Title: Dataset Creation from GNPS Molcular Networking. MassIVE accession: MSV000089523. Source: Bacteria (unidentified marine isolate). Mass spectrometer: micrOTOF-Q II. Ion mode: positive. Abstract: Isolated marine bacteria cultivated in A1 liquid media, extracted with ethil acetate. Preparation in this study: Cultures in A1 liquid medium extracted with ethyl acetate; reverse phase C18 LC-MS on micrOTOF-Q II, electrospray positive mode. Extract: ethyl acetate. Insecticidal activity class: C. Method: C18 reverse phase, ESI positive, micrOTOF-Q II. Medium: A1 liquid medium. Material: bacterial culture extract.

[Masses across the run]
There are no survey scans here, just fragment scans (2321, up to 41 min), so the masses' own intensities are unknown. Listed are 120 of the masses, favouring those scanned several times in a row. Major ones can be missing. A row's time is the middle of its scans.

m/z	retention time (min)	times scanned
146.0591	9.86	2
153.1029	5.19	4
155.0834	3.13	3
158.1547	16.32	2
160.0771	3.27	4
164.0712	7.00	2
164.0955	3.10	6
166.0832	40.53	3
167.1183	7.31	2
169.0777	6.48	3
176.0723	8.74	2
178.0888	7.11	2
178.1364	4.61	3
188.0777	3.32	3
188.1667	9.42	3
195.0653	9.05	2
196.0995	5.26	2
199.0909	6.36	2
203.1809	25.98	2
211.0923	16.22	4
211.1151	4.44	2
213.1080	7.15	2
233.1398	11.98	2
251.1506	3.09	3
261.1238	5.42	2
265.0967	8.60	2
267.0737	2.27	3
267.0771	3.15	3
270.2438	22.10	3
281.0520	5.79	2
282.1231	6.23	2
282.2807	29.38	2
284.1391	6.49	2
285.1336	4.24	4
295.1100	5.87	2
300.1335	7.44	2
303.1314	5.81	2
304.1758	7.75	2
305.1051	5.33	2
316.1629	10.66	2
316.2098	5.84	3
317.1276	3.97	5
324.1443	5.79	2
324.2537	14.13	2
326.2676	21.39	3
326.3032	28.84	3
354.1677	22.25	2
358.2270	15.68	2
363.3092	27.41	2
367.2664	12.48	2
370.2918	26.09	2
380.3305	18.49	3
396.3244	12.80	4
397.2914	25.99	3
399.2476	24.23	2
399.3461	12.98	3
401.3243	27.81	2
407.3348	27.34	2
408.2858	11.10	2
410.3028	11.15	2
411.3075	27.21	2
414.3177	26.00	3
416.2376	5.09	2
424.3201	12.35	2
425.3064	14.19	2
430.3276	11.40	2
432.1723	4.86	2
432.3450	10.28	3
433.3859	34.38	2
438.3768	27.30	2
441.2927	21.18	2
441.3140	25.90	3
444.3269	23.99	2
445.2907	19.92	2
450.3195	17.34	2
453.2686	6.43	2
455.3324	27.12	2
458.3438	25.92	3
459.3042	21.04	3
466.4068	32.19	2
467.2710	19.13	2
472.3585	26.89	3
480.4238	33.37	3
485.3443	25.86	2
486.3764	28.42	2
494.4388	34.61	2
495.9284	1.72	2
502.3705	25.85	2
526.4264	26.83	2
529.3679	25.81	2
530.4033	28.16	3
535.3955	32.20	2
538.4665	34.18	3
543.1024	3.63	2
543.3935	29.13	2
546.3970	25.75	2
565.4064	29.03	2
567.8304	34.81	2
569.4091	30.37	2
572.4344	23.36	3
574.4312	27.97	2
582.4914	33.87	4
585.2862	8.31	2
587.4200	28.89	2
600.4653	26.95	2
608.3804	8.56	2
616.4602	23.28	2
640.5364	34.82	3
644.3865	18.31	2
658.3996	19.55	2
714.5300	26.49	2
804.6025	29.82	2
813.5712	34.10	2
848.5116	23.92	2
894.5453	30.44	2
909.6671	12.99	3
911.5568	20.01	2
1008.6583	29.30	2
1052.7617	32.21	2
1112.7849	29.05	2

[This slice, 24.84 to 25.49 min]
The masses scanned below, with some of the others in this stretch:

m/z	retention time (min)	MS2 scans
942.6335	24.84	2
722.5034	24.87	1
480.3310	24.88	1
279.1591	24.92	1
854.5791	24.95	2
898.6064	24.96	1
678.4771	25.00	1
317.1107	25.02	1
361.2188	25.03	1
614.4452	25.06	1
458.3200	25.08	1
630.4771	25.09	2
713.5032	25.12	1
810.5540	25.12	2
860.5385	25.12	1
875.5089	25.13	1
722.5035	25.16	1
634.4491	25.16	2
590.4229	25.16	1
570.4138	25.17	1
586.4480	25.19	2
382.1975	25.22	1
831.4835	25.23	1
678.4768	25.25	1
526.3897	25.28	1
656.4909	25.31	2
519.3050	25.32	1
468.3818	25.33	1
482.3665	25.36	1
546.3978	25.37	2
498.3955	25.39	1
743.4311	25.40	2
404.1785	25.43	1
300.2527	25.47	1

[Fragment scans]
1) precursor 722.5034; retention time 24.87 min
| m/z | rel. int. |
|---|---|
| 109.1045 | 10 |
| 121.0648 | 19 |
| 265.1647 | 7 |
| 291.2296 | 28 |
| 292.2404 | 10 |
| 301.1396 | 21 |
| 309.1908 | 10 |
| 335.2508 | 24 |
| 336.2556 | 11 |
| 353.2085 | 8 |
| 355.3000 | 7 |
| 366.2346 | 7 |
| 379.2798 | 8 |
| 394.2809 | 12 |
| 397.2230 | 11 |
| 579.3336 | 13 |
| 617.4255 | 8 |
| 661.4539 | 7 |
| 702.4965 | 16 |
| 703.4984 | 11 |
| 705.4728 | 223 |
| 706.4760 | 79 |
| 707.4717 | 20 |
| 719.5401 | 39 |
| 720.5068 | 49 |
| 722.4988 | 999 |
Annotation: Tentative composition C37H72NO12+.
Annotated peaks:
121.0648 C8H9O+
291.2296 C19H31O2+
301.1396 C18H21O4+
309.1908 C14H29O7+
394.2809 C19H40NO7+
579.3336 C28H51O12+ loss of C9H21N
705.4728 C37H69O12+ loss of NH3
722.4988 C37H72NO12+ (precursor)

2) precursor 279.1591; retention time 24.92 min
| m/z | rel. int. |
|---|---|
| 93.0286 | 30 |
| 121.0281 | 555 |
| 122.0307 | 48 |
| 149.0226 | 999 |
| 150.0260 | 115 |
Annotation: Putatively Dibutyl phthalate (C16H22O4, [M+H]+): CCCCOC(=O)c1ccccc1C(=O)OCCCC Alternative with the same formula: Diisobutyl phthalate (CC(C)COC(=O)c1ccccc1C(=O)OCC(C)C).
Annotated peaks:
121.0281 C7H5O2+ loss of C9H18O2
149.0226 C8H5O3+ loss of C8H18O

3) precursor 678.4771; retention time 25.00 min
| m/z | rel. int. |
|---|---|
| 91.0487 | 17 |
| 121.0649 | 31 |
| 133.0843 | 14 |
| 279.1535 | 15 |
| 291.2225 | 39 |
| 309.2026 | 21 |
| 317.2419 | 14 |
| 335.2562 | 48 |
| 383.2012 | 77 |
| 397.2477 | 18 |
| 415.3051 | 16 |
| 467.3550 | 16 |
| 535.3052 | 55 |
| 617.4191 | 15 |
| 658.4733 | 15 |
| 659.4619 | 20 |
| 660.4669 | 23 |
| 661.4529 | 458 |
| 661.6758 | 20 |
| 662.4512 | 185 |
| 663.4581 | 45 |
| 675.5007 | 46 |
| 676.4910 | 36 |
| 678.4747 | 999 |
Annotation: The ion is C35H68NO11+. A better scan would help confirm this.
Annotated peaks:
121.0649 C8H9O+
309.2026 C18H29O4+
335.2562 C21H35O3+
535.3052 C26H47O11+ loss of C9H21N
660.4669 C35H66NO10+ loss of H2O
661.4529 C35H65O11+ loss of NH3
662.4512 C34H64NO11+ loss of CH4
678.4747 C35H68NO11+ (precursor)

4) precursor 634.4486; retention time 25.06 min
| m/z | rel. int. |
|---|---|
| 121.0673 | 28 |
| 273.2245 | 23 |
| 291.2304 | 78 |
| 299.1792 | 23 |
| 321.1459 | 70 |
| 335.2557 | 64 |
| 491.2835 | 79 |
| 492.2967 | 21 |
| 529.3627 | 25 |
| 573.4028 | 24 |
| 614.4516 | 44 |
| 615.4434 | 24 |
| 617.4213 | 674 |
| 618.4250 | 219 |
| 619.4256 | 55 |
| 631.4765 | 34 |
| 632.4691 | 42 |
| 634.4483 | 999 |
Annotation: [M+NH4]+ of C33H60O10; best candidate, uncertain: Nonoxynol-9, CCCCCCCCCc1ccc(OCCOCCOCCOCCOCCOCCOCCOCCOCCO)cc1.
Structure candidates for C33H60O10 [M+NH4]+, most likely first:
Nonoxynol-9, CCCCCCCCCc1ccc(OCCOCCOCCOCCOCCOCCOCCOCCOCCO)cc1 0.51
CCC(C)CCC(CC)c1ccc(OCCOCCOCCOCCOCCOCCOCCOCCOCCO)cc1 0.08
CCC(C)CC(C)(CC)c1ccc(OCCOCCOCCOCCOCCOCCOCCOCCOCCO)cc1 0.07
CCCCCCC(C)(C)c1ccc(OCCOCCOCCOCCOCCOCCOCCOCCOCCO)cc1 0.03
not listed 0.31
Annotated peaks:
291.2304 C19H31O2+
321.1459 C21H21O3+
335.2557 C21H35O3+
491.2835 C24H43O10+ loss of C9H21N
617.4213 C33H61O10+ loss of NH3
634.4483 C33H64NO10+ (precursor)

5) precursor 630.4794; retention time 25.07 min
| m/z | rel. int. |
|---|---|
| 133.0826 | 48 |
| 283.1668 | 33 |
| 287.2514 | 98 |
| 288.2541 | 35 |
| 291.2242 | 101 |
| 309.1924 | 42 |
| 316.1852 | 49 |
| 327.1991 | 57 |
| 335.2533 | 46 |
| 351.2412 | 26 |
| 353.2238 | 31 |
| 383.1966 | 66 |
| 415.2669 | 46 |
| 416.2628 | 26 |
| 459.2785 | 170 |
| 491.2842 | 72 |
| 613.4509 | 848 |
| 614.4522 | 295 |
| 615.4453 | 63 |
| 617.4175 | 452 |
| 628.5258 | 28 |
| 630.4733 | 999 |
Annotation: Ion C31H68NO11+, likely [M+NH4]+ of C31H64O11; structure open.
Structure candidates for C31H64O11 [M+NH4]+, most likely first:
CCCCCCCCCCCOCCOCCOCCOCCOCCOCCOCCOCCOCCOCCO 0.51
not listed 0.49
Annotated peaks:
327.1991 C14H31O8+
335.2533 C21H35O3+
459.2785 C20H43O11+ loss of C11H25N
613.4509 C31H65O11+ loss of NH3
630.4733 C31H68NO11+ (precursor)

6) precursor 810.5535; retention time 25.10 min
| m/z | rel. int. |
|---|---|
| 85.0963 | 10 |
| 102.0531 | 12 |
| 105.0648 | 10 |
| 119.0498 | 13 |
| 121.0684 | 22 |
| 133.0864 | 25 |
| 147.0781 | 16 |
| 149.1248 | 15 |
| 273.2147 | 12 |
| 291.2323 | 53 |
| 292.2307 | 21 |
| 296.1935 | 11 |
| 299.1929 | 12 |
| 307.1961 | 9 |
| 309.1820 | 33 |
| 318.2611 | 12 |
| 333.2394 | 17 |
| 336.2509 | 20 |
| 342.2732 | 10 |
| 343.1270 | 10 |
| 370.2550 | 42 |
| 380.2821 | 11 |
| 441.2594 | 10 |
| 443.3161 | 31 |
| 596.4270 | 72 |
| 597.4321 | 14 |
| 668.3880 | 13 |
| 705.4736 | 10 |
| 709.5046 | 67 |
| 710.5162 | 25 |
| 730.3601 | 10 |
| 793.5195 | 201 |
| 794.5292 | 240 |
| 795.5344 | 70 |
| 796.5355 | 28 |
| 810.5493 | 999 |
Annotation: Tentative composition C41H80NO14+. A better scan would help confirm this.
Annotated peaks:
119.0498 C8H7O+
133.0864 C6H13O3+
147.0781 C10H11O+
291.2323 C19H31O2+
309.1820 C21H25O2+
318.2611 C17H36NO4+
333.2394 C21H33O3+
336.2509 C20H34NO3+
380.2821 C22H38NO4+
443.3161 C28H43O4+
596.4270 C30H62NO10+
668.3880 C31H58NO14+ loss of C10H22
705.4736 C37H69O12+ loss of C4H11NO2
709.5046 C37H73O12+ loss of C4H7NO2
710.5162 C40H72NO9+
793.5195 C41H77O14+ loss of NH3
794.5292 C40H76NO14+ loss of CH4
810.5493 C41H80NO14+ (precursor)

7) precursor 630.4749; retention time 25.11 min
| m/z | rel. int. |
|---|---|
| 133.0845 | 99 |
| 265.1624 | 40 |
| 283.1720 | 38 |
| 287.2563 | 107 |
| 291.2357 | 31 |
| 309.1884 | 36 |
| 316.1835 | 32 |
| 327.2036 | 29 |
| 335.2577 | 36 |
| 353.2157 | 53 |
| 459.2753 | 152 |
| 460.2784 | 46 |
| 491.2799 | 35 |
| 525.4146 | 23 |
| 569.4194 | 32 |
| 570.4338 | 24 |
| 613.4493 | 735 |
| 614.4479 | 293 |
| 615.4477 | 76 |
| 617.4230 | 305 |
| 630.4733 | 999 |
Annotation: Tentative composition C31H68NO11+.
Annotated peaks:
133.0845 C6H13O3+
265.1624 C12H25O6+
283.1720 C12H27O7+
287.2563 C17H35O3+
309.1884 C14H29O7+
335.2577 C21H35O3+
459.2753 C20H43O11+ loss of C11H25N
569.4194 C29H61O10+ loss of C2H7NO
613.4493 C31H65O11+ loss of NH3
614.4479 C30H64NO11+ loss of CH4
630.4733 C31H68NO11+ (precursor)

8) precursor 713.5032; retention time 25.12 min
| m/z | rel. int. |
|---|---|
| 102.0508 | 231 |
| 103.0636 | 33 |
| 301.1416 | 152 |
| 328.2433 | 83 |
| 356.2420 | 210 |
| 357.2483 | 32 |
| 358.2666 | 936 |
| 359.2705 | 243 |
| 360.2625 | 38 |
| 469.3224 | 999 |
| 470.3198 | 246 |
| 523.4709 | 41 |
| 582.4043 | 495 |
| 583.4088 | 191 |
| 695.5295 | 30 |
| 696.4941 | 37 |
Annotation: Tentative composition C37H69N4O9+.
Structure candidates for C37H68N4O9 [M+H]+, most likely first:
Gageotetrin C, CCC(C)CC(C)CCCCC(O)CC(=O)NC(CCC(=O)O)C(=O)NC(CC(C)C)C(=O)NC(CC(C)C)C(=O)NC(CC(C)C)C(=O)O 0.29
Gageopeptide A, CCC(C)CCCCCCCC(O)CC(=O)NC(CC(C)C)C(=O)NC(CCC(=O)O)C(=O)NC(CC(C)C)C(=O)NC(CC(C)C)C(=O)O 0.11
Gageopeptide C, CCC(C)CC(C)CCCCC(O)CC(=O)NC(CC(C)C)C(=O)NC(CCC(=O)O)C(=O)NC(CC(C)C)C(=O)NC(CC(C)C)C(=O)O 0.03
not listed 0.57
Annotated peaks:
328.2433 C18H34NO4+
356.2420 C19H34NO5+
358.2666 C18H36N3O4+
470.3198 C24H44N3O6+
582.4043 C31H56N3O7+ loss of C6H13NO2

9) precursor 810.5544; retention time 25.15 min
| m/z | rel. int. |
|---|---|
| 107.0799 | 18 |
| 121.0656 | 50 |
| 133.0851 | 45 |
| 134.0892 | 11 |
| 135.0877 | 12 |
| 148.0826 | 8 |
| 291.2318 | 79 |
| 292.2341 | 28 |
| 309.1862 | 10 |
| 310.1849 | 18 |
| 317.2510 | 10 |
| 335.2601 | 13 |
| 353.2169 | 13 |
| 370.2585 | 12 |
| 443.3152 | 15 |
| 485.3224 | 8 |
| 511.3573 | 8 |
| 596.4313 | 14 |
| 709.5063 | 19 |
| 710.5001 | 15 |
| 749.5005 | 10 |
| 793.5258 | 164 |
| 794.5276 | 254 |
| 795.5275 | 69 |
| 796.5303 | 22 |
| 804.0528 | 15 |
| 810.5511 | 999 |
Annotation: Tentative composition C41H80NO14+.
Annotated peaks:
121.0656 C8H9O+
133.0851 C6H13O3+
291.2318 C19H31O2+
310.1849 C13H28NO7+
353.2169 C16H33O8+
370.2585 C20H36NO5+
443.3152 C28H43O4+
596.4313 C30H62NO10+
709.5063 C37H73O12+ loss of C4H7NO2
710.5001 C36H72NO12+ loss of C5H8O2
793.5258 C41H77O14+ loss of NH3
794.5276 C40H76NO14+ loss of CH4
810.5511 C41H80NO14+ (precursor)

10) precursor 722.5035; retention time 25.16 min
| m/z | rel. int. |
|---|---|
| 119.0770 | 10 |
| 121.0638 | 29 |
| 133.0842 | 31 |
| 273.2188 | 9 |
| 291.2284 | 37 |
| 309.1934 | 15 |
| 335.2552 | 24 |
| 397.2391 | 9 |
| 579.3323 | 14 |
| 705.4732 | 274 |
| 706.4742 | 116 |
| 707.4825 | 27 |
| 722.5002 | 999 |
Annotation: Tentative composition C37H72NO12+.
Annotated peaks:
121.0638 C8H9O+
133.0842 C6H13O3+
291.2284 C19H31O2+
335.2552 C21H35O3+
579.3323 C28H51O12+ loss of C9H21N
705.4732 C37H69O12+ loss of NH3
722.5002 C37H72NO12+ (precursor)

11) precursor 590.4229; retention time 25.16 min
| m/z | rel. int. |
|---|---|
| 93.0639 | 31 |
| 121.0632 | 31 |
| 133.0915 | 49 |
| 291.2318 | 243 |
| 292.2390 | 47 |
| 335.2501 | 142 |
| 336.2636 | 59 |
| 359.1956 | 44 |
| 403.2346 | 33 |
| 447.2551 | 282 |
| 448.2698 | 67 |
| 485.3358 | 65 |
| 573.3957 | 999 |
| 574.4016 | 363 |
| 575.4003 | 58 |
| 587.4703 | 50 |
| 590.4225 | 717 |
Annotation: Tentative composition C31H60NO9+.
Structure candidates for C31H56O9 [M+NH4]+, most likely first:
CCCCCCCCCc1ccc(OCCOCCOCCOCCOCCOCCOCCOCCO)cc1 0.13
CCCCCCC(C)(C)c1ccc(OCCOCCOCCOCCOCCOCCOCCOCCO)cc1 0.07
not listed 0.80
Annotated peaks:
291.2318 C19H31O2+
447.2551 C22H39O9+ loss of C9H21N
573.3957 C31H57O9+ loss of NH3
590.4225 C31H60NO9+ (precursor)

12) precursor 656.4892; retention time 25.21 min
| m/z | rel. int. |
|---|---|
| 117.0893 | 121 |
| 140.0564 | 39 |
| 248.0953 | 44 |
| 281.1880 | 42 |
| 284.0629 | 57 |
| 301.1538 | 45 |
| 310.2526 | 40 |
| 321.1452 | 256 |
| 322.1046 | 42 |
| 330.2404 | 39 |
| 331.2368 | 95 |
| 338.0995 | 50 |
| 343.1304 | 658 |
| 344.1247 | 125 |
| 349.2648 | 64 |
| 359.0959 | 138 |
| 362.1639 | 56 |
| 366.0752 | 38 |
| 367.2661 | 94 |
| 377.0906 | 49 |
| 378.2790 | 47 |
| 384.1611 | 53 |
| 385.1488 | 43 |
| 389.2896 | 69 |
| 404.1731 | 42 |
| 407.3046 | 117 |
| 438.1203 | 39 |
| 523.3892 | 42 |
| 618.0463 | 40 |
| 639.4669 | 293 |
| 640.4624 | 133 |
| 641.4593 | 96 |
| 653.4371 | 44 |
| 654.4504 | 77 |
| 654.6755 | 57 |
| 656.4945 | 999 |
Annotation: Ranked ion formulas (unconfirmed): C37H70NO6S+, score 0.12. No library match.

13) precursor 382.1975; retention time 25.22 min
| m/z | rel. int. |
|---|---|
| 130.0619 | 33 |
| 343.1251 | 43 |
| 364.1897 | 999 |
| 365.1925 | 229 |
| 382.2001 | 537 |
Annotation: Ranked ion formulas (unconfirmed): C16H33NO7P+, score 0.84. Top candidate: [M+H]+ of C16H32NO7P. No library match.

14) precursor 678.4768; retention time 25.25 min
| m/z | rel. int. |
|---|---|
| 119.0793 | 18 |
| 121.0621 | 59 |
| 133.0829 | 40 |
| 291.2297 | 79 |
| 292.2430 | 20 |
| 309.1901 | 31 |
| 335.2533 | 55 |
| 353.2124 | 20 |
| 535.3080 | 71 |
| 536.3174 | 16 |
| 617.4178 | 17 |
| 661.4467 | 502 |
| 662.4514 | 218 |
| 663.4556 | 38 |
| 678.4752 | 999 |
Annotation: The ion is C35H68NO11+.
Annotated peaks:
291.2297 C19H31O2+
309.1901 C14H29O7+
335.2533 C21H35O3+
535.3080 C26H47O11+ loss of C9H21N
661.4467 C35H65O11+ loss of NH3
678.4752 C35H68NO11+ (precursor)

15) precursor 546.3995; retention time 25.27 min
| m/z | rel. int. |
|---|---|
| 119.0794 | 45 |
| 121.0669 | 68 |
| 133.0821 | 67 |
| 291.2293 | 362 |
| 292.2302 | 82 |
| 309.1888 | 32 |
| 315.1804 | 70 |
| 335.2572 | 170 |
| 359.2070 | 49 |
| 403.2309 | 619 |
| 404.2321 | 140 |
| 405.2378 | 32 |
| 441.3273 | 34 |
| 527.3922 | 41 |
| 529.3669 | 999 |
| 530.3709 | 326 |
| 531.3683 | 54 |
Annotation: Ion C29H56NO8+, likely [M+NH4]+ of C29H52O8; structure open.
Structure candidates for C29H52O8 [M+NH4]+, most likely first:
CCCCCCC(C)(C)c1ccc(OCCOCCOCCOCCOCCOCCOCCO)cc1 0.08
CCCCCCCCCc1ccc(OCCOCCOCCOCCOCCOCCOCCO)cc1 0.05
not listed 0.87
Annotated peaks:
291.2293 C19H31O2+
315.1804 C16H27O6+
359.2070 C18H31O7+ loss of C11H25NO
403.2309 C20H35O8+ loss of C9H21N
529.3669 C29H53O8+ loss of NH3

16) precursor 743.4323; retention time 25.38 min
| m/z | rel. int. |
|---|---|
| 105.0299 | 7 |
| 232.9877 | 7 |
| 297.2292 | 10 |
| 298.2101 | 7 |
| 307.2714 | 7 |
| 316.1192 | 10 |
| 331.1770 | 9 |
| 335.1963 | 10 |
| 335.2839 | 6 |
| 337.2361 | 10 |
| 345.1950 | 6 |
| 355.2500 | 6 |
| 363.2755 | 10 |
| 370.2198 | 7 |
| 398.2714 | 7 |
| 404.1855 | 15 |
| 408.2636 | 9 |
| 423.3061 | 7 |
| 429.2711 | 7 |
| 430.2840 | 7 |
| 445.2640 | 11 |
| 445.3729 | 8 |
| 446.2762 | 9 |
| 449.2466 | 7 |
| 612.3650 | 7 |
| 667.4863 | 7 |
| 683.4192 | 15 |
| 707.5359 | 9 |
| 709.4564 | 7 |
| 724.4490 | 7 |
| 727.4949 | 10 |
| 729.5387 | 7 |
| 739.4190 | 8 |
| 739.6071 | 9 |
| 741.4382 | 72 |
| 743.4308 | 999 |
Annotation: Tentative composition C37H68KO12+. This ion alone may not settle the call.

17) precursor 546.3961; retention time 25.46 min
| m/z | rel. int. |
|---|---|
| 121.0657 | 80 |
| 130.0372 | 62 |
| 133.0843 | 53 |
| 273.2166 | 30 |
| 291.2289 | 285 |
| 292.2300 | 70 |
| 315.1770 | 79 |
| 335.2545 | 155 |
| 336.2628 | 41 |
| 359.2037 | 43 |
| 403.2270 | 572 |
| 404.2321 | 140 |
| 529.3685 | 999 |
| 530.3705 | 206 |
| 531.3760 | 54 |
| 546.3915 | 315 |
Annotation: Ion C29H56NO8+, likely [M+NH4]+ of C29H52O8; structure open.
Structure candidates for C29H52O8 [M+NH4]+, most likely first:
CCCCCCC(C)(C)c1ccc(OCCOCCOCCOCCOCCOCCOCCO)cc1 0.08
CCCCCCCCCc1ccc(OCCOCCOCCOCCOCCOCCOCCO)cc1 0.05
not listed 0.87
Annotated peaks:
121.0657 C8H9O+
291.2289 C19H31O2+
315.1770 C16H27O6+
359.2037 C18H31O7+ loss of C11H25NO
403.2270 C20H35O8+ loss of C9H21N
529.3685 C29H53O8+ loss of NH3
546.3915 C29H56NO8+ (precursor)

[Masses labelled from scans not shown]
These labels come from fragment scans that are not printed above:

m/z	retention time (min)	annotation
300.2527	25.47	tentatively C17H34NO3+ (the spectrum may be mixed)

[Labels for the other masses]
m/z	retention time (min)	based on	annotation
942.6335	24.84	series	likely a PEG-type polymer or detergent, in a series 44.026 Da apart in neutral mass
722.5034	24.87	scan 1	tentatively C37H72NO12+, in a PEG-type series, so probably a contaminant
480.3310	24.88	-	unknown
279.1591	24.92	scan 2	putatively Dibutyl phthalate or an isomer, C16H22O4 [M+H]+, usually a lab contaminant
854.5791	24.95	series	likely a PEG-type polymer or detergent, in a series 44.026 Da apart in neutral mass
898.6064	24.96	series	likely a PEG-type polymer or detergent, in a series 44.026 Da apart in neutral mass
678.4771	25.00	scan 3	probably C35H68NO11+, in a PEG-type series, so probably a contaminant
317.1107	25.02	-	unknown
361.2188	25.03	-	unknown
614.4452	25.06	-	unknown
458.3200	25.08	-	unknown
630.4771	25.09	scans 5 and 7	probably C31H64O11 [M+NH4]+
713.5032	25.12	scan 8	tentatively C37H69N4O9+
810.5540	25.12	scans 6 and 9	tentatively C41H80NO14+, in a PEG-type series, so probably a contaminant
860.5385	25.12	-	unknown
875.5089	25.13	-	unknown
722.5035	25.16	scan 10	tentatively C37H72NO12+
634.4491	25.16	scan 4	tentatively Nonoxynol-9, C33H60O10 [M+NH4]+, usually a lab contaminant
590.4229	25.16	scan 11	tentatively C31H60NO9+, in a PEG-type series, so probably a contaminant
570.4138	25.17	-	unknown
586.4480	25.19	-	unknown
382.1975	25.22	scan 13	unknown
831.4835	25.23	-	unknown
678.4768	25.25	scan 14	C35H68NO11+, in a PEG-type series, so probably a contaminant
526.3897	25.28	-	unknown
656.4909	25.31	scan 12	unknown
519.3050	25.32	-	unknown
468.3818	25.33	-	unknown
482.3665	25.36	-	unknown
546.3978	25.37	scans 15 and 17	probably C29H52O8 [M+NH4]+, in a PEG-type series, so probably a contaminant
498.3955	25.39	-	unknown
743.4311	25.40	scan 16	tentatively C37H68KO12+
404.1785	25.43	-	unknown